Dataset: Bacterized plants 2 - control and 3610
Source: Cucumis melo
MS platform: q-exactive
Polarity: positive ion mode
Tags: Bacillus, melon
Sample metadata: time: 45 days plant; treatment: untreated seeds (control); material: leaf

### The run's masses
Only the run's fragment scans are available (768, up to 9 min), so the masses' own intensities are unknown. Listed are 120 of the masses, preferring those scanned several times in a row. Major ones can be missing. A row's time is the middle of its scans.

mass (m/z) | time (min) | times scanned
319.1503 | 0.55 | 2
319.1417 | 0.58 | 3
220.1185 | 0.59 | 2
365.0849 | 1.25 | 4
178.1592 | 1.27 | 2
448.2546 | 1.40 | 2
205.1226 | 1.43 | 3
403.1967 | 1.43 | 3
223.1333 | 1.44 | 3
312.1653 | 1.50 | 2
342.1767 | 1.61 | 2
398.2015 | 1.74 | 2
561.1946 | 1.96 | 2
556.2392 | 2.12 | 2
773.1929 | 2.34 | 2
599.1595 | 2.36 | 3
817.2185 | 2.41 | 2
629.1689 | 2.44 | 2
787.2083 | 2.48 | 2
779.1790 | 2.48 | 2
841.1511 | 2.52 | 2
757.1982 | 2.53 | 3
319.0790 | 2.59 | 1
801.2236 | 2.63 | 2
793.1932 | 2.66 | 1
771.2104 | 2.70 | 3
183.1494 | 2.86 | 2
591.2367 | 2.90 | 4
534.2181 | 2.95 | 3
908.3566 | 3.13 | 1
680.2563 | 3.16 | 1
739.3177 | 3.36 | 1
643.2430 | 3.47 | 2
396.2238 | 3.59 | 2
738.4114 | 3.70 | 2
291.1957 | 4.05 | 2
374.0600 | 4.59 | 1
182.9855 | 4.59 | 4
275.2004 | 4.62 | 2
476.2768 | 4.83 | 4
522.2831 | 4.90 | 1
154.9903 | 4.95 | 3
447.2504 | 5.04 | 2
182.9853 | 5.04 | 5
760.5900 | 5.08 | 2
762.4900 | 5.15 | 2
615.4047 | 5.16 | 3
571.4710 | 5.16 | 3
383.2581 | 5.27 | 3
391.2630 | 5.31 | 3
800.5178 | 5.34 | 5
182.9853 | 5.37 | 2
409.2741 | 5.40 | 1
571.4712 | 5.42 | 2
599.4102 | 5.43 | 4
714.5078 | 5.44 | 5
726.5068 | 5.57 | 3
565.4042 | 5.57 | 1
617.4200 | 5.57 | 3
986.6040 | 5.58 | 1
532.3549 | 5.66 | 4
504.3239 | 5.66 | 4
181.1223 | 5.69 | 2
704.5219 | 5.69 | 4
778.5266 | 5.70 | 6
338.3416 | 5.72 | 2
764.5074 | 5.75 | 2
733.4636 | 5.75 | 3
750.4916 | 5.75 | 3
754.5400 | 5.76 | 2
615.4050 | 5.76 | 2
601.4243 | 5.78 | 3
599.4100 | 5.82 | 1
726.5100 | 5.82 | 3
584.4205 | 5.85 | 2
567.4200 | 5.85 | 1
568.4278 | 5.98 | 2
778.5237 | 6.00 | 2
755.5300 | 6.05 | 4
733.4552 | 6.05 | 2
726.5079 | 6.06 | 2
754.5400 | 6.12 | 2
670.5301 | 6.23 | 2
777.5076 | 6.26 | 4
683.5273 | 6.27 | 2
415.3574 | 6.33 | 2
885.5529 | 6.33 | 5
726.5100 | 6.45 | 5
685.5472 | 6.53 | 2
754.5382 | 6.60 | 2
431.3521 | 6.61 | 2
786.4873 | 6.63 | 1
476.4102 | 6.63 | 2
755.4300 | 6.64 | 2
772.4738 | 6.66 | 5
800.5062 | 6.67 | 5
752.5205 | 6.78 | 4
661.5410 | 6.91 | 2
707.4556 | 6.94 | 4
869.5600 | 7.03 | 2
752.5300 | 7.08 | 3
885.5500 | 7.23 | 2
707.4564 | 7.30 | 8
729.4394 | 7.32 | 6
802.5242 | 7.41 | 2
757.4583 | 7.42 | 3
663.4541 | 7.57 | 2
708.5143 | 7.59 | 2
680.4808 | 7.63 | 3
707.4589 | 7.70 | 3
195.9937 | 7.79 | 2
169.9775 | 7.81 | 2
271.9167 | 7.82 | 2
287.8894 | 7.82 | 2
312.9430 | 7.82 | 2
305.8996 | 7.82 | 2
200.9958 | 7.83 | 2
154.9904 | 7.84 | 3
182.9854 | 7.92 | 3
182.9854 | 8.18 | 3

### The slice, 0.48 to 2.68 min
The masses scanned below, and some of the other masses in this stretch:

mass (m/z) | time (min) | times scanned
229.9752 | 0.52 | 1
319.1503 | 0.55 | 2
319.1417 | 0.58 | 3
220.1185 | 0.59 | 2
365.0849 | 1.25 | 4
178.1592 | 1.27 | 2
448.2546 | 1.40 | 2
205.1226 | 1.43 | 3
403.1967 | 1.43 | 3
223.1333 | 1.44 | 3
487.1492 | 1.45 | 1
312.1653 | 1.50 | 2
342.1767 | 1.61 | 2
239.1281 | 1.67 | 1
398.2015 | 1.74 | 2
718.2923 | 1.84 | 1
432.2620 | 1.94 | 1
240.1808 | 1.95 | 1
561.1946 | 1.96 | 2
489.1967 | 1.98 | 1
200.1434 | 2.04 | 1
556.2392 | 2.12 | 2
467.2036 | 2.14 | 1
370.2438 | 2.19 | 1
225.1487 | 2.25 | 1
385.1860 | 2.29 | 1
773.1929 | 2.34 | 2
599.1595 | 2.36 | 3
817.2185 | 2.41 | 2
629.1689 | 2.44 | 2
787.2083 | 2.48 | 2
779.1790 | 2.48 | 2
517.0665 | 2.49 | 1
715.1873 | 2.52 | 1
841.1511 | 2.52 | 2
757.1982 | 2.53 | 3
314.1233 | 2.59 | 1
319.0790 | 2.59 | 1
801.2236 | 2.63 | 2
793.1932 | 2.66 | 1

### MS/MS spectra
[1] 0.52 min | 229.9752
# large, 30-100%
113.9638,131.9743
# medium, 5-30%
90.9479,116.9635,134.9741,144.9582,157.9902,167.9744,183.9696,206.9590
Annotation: Likely inorganic or metal-containing ion. (p = 0.80)

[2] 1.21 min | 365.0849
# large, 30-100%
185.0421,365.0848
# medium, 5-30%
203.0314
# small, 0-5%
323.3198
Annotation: Ion C15H18NaO9+, likely [M+Na]+ of C15H18O9; structure open. (p = 0.72).
Ranked candidates for C15H18O9 [M+Na]+:
- 0.25 Caffeic acid 3-glucoside, O=C(O)C=Cc1ccc(O)c(OC2OC(CO)C(O)C(O)C2O)c1
- 0.06 Glucocaffeic acid, O=C(O)C=Cc1ccc(OC2OC(CO)C(O)C(O)C2O)c(O)c1
- 0.04 O=C(O)C(=Cc1ccc(O)cc1)OC1OC(CO)C(O)C(O)C1O
- 0.65 not listed
Assigned peaks:
- 185.0421 = C6H10NaO5+
- 203.0314 = C9H8NaO4+
- 365.0848 = C15H18NaO9+ precursor

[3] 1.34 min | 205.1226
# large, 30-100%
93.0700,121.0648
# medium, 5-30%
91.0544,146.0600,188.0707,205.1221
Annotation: The ion is C13H17O2+. A better scan would help confirm this. (p = 0.98).
Assigned peaks:
- 91.0544 = C7H7+
- 93.0700 = C7H9+
- 121.0648 = C8H9O+ (C5H8O lost)
- 205.1221 = C13H17O2+ precursor

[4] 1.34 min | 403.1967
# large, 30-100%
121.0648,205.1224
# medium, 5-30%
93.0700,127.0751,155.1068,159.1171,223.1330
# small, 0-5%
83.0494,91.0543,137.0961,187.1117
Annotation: Ion C19H31O9+, likely [M+H]+ of C19H30O9; structure open. (p = 0.84).
Assigned peaks:
- 83.0494 = C5H7O+
- 91.0543 = C7H7+
- 93.0700 = C7H9+
- 121.0648 = C8H9O+
- 127.0751 = C7H11O2+
- 137.0961 = C9H13O+
- 155.1068 = C9H15O2+
- 159.1171 = C12H15+
- 187.1117 = C13H15O+
- 205.1224 = C13H17O2+
- 223.1330 = C13H19O3+

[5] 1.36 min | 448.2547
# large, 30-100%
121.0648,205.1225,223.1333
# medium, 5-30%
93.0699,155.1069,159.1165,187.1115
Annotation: Best ion formula, uncertain: C21H38NO9+. (p = 0.60).
Assigned peaks:
- 93.0699 = C7H9+
- 121.0648 = C8H9O+
- 155.1069 = C9H15O2+
- 159.1165 = C12H15+
- 187.1115 = C13H15O+
- 205.1225 = C13H17O2+
- 223.1333 = C13H19O3+

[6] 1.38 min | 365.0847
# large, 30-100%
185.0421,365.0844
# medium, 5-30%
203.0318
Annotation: Ion C15H18NaO9+, likely [M+Na]+ of C15H18O9; structure open. (p = 0.99).
Ranked candidates for C15H18O9 [M+Na]+:
- 0.26 Caffeic acid hexoside, O=C(C=Cc1ccc(O)c(O)c1)OC1OC(CO)C(O)C(O)C1O
- 0.10 Glucocaffeic acid, O=C(O)C=Cc1ccc(OC2OC(CO)C(O)C(O)C2O)c(O)c1
- 0.05 Caffeic acid 3-glucoside, O=C(O)C=Cc1ccc(O)c(OC2OC(CO)C(O)C(O)C2O)c1
- 0.03 O=C(O)C(=Cc1ccc(O)cc1)OC1OC(CO)C(O)C(O)C1O
- 0.56 not listed
Assigned peaks:
- 185.0421 = C6H10NaO5+
- 203.0318 = C9H8NaO4+
- 365.0844 = C15H18NaO9+ precursor

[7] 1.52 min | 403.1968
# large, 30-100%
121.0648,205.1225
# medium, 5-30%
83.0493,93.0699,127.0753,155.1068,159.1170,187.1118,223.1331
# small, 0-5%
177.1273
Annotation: Ion C19H31O9+, likely [M+H]+ of C19H30O9; structure open. (p = 0.84).
Assigned peaks:
- 83.0493 = C5H7O+
- 93.0699 = C7H9+
- 121.0648 = C8H9O+
- 127.0753 = C7H11O2+
- 155.1068 = C9H15O2+
- 159.1170 = C12H15+
- 177.1273 = C12H17O+
- 187.1118 = C13H15O+
- 205.1225 = C13H17O2+
- 223.1331 = C13H19O3+

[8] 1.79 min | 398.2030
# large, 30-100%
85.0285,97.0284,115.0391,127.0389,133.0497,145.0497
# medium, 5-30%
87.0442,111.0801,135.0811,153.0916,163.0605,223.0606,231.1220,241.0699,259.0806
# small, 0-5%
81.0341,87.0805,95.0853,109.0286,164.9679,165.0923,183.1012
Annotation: Tentatively C=C(C)CCOC1OC(COC2OCC(O)C(O)C2O)C(O)C(O)C1O or a related isomer (C16H28O10, [M+NH4]+). (p = 0.52). Likely class: Fatty Acyls.
Ranked candidates for C16H28O10 [M+NH4]+:
- 0.08 C=C(C)CCOC1OC(COC2OCC(O)C(O)C2O)C(O)C(O)C1O
- 0.05 C=C(C)CCOC1OC(COC2OC(CO)C(O)C2O)C(O)C(O)C1O
- 0.05 CCC=CCOC1OC(COC2OCC(O)C(O)C2O)C(O)C(O)C1O
- 0.82 not listed
Assigned peaks:
- 81.0341 = C5H5O+
- 85.0285 = C4H5O2+
- 87.0442 = C4H7O2+
- 87.0805 = C5H11O+
- 95.0853 = C7H11+
- 97.0284 = C5H5O2+
- 109.0286 = C6H5O2+
- 111.0801 = C7H11O+
- 115.0391 = C5H7O3+
- 127.0389 = C6H7O3+
- 133.0497 = C5H9O4+
- 135.0811 = C9H11O+
- 145.0497 = C6H9O4+
- 153.0916 = C9H13O2+
- 163.0605 = C6H11O5+
- 183.1012 = C10H15O3+
- 231.1220 = C11H19O5+

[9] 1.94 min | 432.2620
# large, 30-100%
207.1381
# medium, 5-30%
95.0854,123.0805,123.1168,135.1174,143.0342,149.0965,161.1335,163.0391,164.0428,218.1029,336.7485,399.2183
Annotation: By mass alone: 149.0965 C10H13O+, 143.0342 C6H7O4+, 135.1174 C10H15+, 123.1168 C9H15+, 123.0805 C8H11O+, 95.0854 C7H11+.

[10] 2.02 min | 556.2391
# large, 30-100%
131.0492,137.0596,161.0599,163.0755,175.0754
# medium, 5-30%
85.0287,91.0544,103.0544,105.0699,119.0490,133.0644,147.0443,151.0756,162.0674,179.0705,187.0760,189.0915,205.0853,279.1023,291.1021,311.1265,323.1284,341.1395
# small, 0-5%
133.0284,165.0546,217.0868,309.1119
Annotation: Tentatively COc1cc(C(OC2OC(CO)C(O)C(O)C2O)C(CO)Oc2ccc(C=CCO)cc2OC)ccc1O or a related isomer (C26H34O12, [M+NH4]+). (p = 0.53).
Assigned peaks:
- 85.0287 = C4H5O2+
- 91.0544 = C7H7+
- 103.0544 = C8H7+
- 105.0699 = C8H9+
- 119.0490 = C8H7O+
- 131.0492 = C9H7O+
- 133.0284 = C8H5O2+
- 133.0644 = C9H9O+
- 137.0596 = C8H9O2+
- 147.0443 = C9H7O2+
- 151.0756 = C9H11O2+
- 161.0599 = C10H9O2+
- 163.0755 = C10H11O2+
- 165.0546 = C9H9O3+
- 175.0754 = C11H11O2+
- 179.0705 = C10H11O3+
- 187.0760 = C12H11O2+
- 189.0915 = C12H13O2+
- 205.0853 = C12H13O3+
- 217.0868 = C13H13O3+
- 279.1023 = C18H15O3+
- 291.1021 = C19H15O3+

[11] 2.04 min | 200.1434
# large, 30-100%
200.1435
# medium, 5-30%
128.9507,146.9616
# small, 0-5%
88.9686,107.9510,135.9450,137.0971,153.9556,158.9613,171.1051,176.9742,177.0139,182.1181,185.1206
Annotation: Likely inorganic or metal-containing ion. (p = 0.80)

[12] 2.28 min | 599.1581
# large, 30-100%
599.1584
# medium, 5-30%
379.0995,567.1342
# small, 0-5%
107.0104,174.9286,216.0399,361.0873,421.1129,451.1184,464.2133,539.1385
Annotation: Ion C24H32NaO16+, likely [M+Na]+ of C24H32O16; structure open. (p = 0.87).
Assigned peaks:
- 107.0104 = C4H4NaO2+
- 216.0399 = C10H9NaO4+•
- 379.0995 = C16H20NaO9+
- 421.1129 = C20H21O10+
- 539.1385 = C22H28NaO14+ (C2H4O2 lost)
- 567.1342 = C23H28NaO15+ (CH4O lost)
- 599.1584 = C24H32NaO16+ precursor

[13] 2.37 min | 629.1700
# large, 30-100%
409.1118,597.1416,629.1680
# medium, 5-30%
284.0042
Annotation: Best ion formula, uncertain: C25H34NaO17+. (p = 0.81).
Assigned peaks:
- 597.1416 = C24H30NaO16+ (CH4O lost)
- 629.1680 = C25H34NaO17+ precursor

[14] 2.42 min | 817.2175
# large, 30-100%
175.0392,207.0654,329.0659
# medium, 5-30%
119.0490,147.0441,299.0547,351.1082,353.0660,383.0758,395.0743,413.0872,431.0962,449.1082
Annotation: Tentatively 7-O-(6-sinapoylglucosyl)isoorientin, COc1cc(C=CC(=O)OCC2OC(Oc3cc4oc(-c5ccc(O)c(O)c5)cc(=O)c4c(O)c3C3OC(CO)C(O)C(O)C3O)C(O)C(O)C2O)cc(OC)c1O or a related isomer (C38H40O20, [M+H]+). (p = 0.53). Likely class: Flavonoids.
Ranked candidates for C38H40O20 [M+H]+:
- 0.27 7-O-(6-sinapoylglucosyl)isoorientin, COc1cc(C=CC(=O)OCC2OC(Oc3cc4oc(-c5ccc(O)c(O)c5)cc(=O)c4c(O)c3C3OC(CO)C(O)C(O)C3O)C(O)C(O)C2O)cc(OC)c1O
- 0.73 not listed
Assigned peaks:
- 119.0490 = C8H7O+
- 147.0441 = C9H7O2+
- 175.0392 = C10H7O3+
- 207.0654 = C11H11O4+
- 299.0547 = C16H11O6+
- 329.0659 = C17H13O7+
- 351.1082 = C17H19O8+
- 353.0660 = C19H13O7+
- 383.0758 = C20H15O8+
- 413.0872 = C21H17O9+
- 431.0962 = C21H19O10+
- 449.1082 = C21H21O11+

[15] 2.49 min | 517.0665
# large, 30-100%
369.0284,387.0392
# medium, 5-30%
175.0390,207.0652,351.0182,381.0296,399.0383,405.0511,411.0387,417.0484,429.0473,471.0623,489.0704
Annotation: Formula candidates: C21H17N4O10S+, score 0.27.

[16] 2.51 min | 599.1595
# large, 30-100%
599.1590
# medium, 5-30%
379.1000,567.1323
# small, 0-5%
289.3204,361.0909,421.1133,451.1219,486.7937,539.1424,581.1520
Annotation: Ion C24H32NaO16+, likely [M+Na]+ of C24H32O16; structure open. (p = 0.89).
Assigned peaks:
- 379.1000 = C16H20NaO9+
- 421.1133 = C20H21O10+
- 451.1219 = C19H24NaO11+
- 567.1323 = C23H28NaO15+ (CH4O lost)
- 599.1590 = C24H32NaO16+ precursor

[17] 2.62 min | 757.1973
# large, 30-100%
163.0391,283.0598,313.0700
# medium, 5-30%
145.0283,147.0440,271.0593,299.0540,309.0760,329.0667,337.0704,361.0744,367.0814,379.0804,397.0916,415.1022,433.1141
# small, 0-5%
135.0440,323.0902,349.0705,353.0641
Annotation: Tentatively O=C(C=Cc1ccc(O)c(O)c1)OCC1OC(OC2C(c3c(O)cc4oc(-c5ccc(O)cc5)cc(=O)c4c3O)OC(CO)C(O)C2O)C(O)C(O)C1O or a related isomer (C36H36O18, [M+H]+). (p = 0.53). Likely class: Flavonoids.
Ranked candidates for C36H36O18 [M+H]+:
- 0.23 O=C(C=Cc1ccc(O)c(O)c1)OCC1OC(OC2C(c3c(O)cc4oc(-c5ccc(O)cc5)cc(=O)c4c3O)OC(CO)C(O)C2O)C(O)C(O)C1O
- 0.08 Isovitexin 7-O-(6'''-caffeoyl)-glucopyranoside, O=C(C=Cc1ccc(O)c(O)c1)OCC1OC(Oc2cc3oc(-c4ccc(O)cc4)cc(=O)c3c(O)c2C2OC(CO)C(O)C(O)C2O)C(O)C(O)C1O
- 0.69 not listed
Assigned peaks:
- 135.0440 = C8H7O2+
- 145.0283 = C9H5O2+
- 147.0440 = C9H7O2+
- 163.0391 = C9H7O3+
- 271.0593 = C15H11O5+
- 283.0598 = C16H11O5+
- 309.0760 = C18H13O5+
- 313.0700 = C17H13O6+
- 329.0667 = C17H13O7+
- 337.0704 = C19H13O6+
- 349.0705 = C20H13O6+
- 367.0814 = C20H15O7+
- 379.0804 = C21H15O7+
- 397.0916 = C21H17O8+
- 415.1022 = C21H19O9+
- 433.1141 = C21H21O10+

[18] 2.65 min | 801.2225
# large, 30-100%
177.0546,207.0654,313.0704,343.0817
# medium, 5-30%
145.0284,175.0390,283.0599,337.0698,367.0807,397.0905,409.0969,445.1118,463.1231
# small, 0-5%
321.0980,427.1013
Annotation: Tentatively 6'''-O-Sinapoylsaponarin, COc1cc(C=CC(=O)OCC2OC(Oc3cc4oc(-c5ccc(O)cc5)cc(=O)c4c(O)c3C3OC(CO)C(O)C(O)C3O)C(O)C(O)C2O)cc(OC)c1O or a related isomer (C38H40O19, [M+H]+). (p = 0.52). Likely class: Flavonoids.
Ranked candidates for C38H40O19 [M+H]+:
- 0.14 6'''-O-Sinapoylsaponarin, COc1cc(C=CC(=O)OCC2OC(Oc3cc4oc(-c5ccc(O)cc5)cc(=O)c4c(O)c3C3OC(CO)C(O)C(O)C3O)C(O)C(O)C2O)cc(OC)c1O
- 0.09 2''-O-(6-sinapoylglucosyl)isovitexin, COc1cc(C=CC(=O)OCC2OC(OC3C(c4c(O)cc5oc(-c6ccc(O)cc6)cc(=O)c5c4O)OC(CO)C(O)C3O)C(O)C(O)C2O)cc(OC)c1O
- 0.77 not listed
Assigned peaks:
- 145.0284 = C9H5O2+
- 175.0390 = C10H7O3+
- 177.0546 = C10H9O3+
- 207.0654 = C11H11O4+
- 283.0599 = C16H11O5+
- 313.0704 = C17H13O6+
- 321.0980 = C16H17O7+
- 337.0698 = C19H13O6+
- 343.0817 = C18H15O7+
- 367.0807 = C20H15O7+
- 397.0905 = C21H17O8+
- 409.0969 = C15H21O13+
- 427.1013 = C22H19O9+
- 445.1118 = C22H21O10+
- 463.1231 = C22H23O11+

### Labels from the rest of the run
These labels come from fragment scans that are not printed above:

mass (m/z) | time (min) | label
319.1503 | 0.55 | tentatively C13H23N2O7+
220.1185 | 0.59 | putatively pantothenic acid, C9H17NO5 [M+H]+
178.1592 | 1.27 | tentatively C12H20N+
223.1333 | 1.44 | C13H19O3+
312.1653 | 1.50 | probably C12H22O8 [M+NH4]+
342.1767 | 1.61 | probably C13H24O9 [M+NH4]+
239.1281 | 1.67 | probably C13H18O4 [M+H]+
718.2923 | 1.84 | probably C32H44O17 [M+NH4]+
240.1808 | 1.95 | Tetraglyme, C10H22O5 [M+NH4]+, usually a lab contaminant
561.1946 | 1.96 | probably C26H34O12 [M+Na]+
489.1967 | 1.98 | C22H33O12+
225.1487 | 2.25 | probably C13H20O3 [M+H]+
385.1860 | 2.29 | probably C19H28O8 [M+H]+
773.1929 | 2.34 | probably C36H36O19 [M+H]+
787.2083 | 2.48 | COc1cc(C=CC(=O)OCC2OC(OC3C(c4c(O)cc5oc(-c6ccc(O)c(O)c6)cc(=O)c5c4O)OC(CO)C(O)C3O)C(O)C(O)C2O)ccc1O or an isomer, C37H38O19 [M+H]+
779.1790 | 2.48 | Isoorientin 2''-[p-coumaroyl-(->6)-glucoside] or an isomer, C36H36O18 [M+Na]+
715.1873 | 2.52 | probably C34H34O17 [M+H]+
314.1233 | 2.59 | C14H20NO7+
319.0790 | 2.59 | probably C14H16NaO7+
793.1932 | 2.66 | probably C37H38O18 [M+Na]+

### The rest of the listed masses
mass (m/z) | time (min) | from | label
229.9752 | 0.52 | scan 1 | probably an inorganic or metal-containing ion
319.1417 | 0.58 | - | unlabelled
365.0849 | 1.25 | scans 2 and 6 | probably C15H18O9 [M+Na]+
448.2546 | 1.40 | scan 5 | tentatively C21H38NO9+
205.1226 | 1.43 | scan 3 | probably C13H17O2+
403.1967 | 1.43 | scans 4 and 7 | probably C19H30O9 [M+H]+
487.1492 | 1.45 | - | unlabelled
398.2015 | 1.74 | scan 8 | tentatively C=C(C)CCOC1OC(COC2OCC(O)C(O)C2O)C(O)C(O)C1O or an isomer, C16H28O10 [M+NH4]+
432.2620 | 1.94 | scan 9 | unlabelled
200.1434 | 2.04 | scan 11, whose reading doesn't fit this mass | unlabelled
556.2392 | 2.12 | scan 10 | tentatively COc1cc(C(OC2OC(CO)C(O)C(O)C2O)C(CO)Oc2ccc(C=CCO)cc2OC)ccc1O or an isomer, C26H34O12 [M+NH4]+
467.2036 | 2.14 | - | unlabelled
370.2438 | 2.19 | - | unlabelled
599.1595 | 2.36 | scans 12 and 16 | probably C24H32O16 [M+Na]+
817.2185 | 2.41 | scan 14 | tentatively 7-O-(6-sinapoylglucosyl)isoorientin or an isomer, C38H40O20 [M+H]+
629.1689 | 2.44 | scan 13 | tentatively C25H34NaO17+
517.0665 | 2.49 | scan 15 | unlabelled
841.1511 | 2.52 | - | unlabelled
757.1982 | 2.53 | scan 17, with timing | tentatively O=C(C=Cc1ccc(O)c(O)c1)OCC1OC(OC2C(c3c(O)cc4oc(-c5ccc(O)cc5)cc(=O)c4c3O)OC(CO)C(O)C2O)C(O)C(O)C1O or an isomer, C36H36O18 [M+H]+, though it may just be [M+H]+ of the molecule that gives 779.1790 (C36H36O18)
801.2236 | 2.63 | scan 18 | tentatively 6'''-O-Sinapoylsaponarin or an isomer, C38H40O19 [M+H]+